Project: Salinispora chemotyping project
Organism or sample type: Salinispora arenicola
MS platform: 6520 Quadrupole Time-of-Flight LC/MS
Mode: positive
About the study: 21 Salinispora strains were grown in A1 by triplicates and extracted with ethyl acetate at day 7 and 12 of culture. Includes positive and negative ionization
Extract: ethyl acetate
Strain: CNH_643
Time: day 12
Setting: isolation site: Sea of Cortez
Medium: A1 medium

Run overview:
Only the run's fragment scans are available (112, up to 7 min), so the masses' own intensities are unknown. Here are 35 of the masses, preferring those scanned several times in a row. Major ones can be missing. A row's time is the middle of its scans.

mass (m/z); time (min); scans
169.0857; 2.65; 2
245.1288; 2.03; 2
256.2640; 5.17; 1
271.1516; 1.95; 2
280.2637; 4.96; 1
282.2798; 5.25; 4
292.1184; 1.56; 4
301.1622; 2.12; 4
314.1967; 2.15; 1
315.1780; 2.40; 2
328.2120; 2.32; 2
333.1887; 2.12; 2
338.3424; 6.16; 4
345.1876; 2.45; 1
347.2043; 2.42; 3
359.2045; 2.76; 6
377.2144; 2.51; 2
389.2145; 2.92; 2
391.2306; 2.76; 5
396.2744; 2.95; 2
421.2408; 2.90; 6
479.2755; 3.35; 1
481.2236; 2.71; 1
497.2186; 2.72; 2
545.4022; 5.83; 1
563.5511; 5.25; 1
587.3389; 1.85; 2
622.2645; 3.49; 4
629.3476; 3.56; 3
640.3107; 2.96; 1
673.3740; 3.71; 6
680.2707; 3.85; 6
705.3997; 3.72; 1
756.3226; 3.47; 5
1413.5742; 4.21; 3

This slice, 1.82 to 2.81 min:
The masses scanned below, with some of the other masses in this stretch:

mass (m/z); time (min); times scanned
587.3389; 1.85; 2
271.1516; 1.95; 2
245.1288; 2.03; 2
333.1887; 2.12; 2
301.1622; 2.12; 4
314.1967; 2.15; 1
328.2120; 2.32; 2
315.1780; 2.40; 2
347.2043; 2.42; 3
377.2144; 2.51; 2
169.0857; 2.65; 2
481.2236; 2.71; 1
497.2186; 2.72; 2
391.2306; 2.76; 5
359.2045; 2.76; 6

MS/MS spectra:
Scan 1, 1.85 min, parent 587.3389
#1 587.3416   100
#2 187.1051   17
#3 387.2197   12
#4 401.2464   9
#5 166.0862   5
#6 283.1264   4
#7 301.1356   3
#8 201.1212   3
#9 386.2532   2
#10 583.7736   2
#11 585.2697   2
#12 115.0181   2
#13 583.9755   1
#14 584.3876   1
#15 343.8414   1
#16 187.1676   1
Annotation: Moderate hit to desmethylenylnocardamine, C1CCCNC(=O)CCC(=O)N(O)CCCCNC(=O)CCC(=O)N(O)CCCCCNC(=O)CCC(=O)N(O)C1; C26H46N6O9 as [M+H]+. The formula is firmer than the structure. (Macrolactams).
Peak assignments:
  587.3416 = C26H47N6O9+ precursor
  387.2197 = C12H31N6O8+
  301.1356 = C8H21N4O8+
  166.0862 = C9H12NO2+

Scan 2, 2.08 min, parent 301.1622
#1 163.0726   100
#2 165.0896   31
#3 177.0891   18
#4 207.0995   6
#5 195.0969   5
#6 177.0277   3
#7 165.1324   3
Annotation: Likely formula C11H20N6O4 ([M+H]+, ion C11H21N6O4+). Estimated probability 0.92.
Ranked candidates:
  18% COCNc1nc(N(CO)COC)nc(N(CO)COC)n1 as [M+H-H2O]+
  7% COCNc1nc(NC(C)=O)nc(N(COC)COC)n1 as [M+H]+
  6% COCN(CO)c1nc(NCO)nc(N(COC)COC)n1 as [M+H-H2O]+
  4% COCNc1nc(N(C)COC)nc(N(C=O)COC)n1 as [M+H]+
  65% other
Peak assignments:
  207.0995 = C8H11N6O+
  177.0891 = C9H11N3O+•
  163.0726 = C6H7N6+

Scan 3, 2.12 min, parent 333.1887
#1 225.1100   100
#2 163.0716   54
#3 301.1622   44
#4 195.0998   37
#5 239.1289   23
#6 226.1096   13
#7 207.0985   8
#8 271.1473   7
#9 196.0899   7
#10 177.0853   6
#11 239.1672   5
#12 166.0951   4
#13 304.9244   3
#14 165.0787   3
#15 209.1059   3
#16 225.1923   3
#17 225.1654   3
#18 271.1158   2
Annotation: Likely formula C12H24N6O5 ([M+H]+, ion C12H25N6O5+). Estimated probability 0.94.
Ranked candidates for C12H24N6O5 [M+H]+:
  47% COCN(COC)c1nc(NCO)nc(N(COC)COC)n1
  30% COCNc1nc(N(CO)COC)nc(N(COC)COC)n1
  23% other
Peak assignments:
  301.1622 = C11H21N6O4+ loss of CH4O
  225.1100 = C10H15N3O3+•
  207.0985 = C7H15N2O5+

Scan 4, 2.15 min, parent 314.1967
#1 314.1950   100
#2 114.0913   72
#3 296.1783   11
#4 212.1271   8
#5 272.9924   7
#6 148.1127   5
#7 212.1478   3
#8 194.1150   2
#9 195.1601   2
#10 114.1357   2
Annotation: Composition C16H28NO5+; not identified further. Estimated probability 0.95.
Peak assignments:
  314.1950 = C16H28NO5+ precursor
  212.1271 = C11H18NO3+
  148.1127 = C10H14N+
  114.0913 = C6H12NO+

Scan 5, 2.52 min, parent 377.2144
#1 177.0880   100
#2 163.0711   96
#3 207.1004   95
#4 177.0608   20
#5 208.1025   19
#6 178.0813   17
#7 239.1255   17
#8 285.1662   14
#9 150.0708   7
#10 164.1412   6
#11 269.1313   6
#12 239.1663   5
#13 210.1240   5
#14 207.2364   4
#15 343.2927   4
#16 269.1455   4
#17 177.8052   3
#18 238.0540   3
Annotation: C14H28N6O6, seen as [M+H]+; assigned to COCN(CO)c1nc(N(COC)COC)nc(N(COC)COC)n1. Estimated probability 0.91. Likely class: Organonitrogen compounds.
Ranked candidates for C14H28N6O6 [M+H]+:
  91% COCN(CO)c1nc(N(COC)COC)nc(N(COC)COC)n1
  9% other
Peak assignments:
  285.1662 = C11H21N6O3+ loss of C3H8O3
  210.1240 = C10H16N3O2+
  178.0813 = C5H12N3O4+
  177.0608 = C4H9N4O4+
  163.0711 = C5H11N2O4+

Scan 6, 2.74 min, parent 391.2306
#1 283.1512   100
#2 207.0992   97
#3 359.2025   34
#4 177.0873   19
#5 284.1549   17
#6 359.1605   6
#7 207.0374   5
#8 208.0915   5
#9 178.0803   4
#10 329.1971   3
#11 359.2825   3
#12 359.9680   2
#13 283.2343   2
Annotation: Hexa(methoxymethyl)melamine, C15H30N6O6, [M+H]+, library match (level 2). SMILES COCN(COC)c1nc(N(COC)COC)nc(N(COC)COC)n1. Compound class: Organic nitrogen compounds / Organonitrogen compounds.
Peak assignments:
  359.2025 = C14H27N6O5+ loss of CH4O
  283.1512 = C13H21N3O4+•
  207.0992 = C8H11N6O+

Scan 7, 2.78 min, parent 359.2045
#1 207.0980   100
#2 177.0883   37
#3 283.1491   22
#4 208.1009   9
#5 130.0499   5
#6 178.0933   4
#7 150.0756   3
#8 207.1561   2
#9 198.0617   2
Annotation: Composition C14H27N6O5+; not identified further. Estimated probability 0.97. Likely class: Organonitrogen compounds.
Peak assignments:
  283.1491 = C11H19N6O3+ loss of C3H8O2
  207.0980 = C7H15N2O5+
  177.0883 = C7H9N6+
  130.0499 = C5H8NO3+

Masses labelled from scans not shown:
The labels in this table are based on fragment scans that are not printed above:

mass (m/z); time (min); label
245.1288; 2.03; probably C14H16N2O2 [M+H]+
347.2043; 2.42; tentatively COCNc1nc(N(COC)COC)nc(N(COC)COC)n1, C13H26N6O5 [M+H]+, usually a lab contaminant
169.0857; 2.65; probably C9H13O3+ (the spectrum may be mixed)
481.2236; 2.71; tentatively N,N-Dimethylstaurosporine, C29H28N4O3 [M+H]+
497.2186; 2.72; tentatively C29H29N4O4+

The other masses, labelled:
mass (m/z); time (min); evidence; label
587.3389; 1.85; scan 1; tentatively desmethylenylnocardamine or an isomer, C26H46N6O9 [M+H]+
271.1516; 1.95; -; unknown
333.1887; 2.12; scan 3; probably C12H24N6O5 [M+H]+
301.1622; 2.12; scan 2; probably C11H20N6O4 [M+H]+
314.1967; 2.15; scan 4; C16H28NO5+
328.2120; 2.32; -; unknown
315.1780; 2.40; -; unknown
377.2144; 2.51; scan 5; COCN(CO)c1nc(N(COC)COC)nc(N(COC)COC)n1, C14H28N6O6 [M+H]+, usually a lab contaminant
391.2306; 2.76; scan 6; putatively Hexa(methoxymethyl)melamine, C15H30N6O6 [M+H]+, usually a lab contaminant
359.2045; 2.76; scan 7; C14H27N6O5+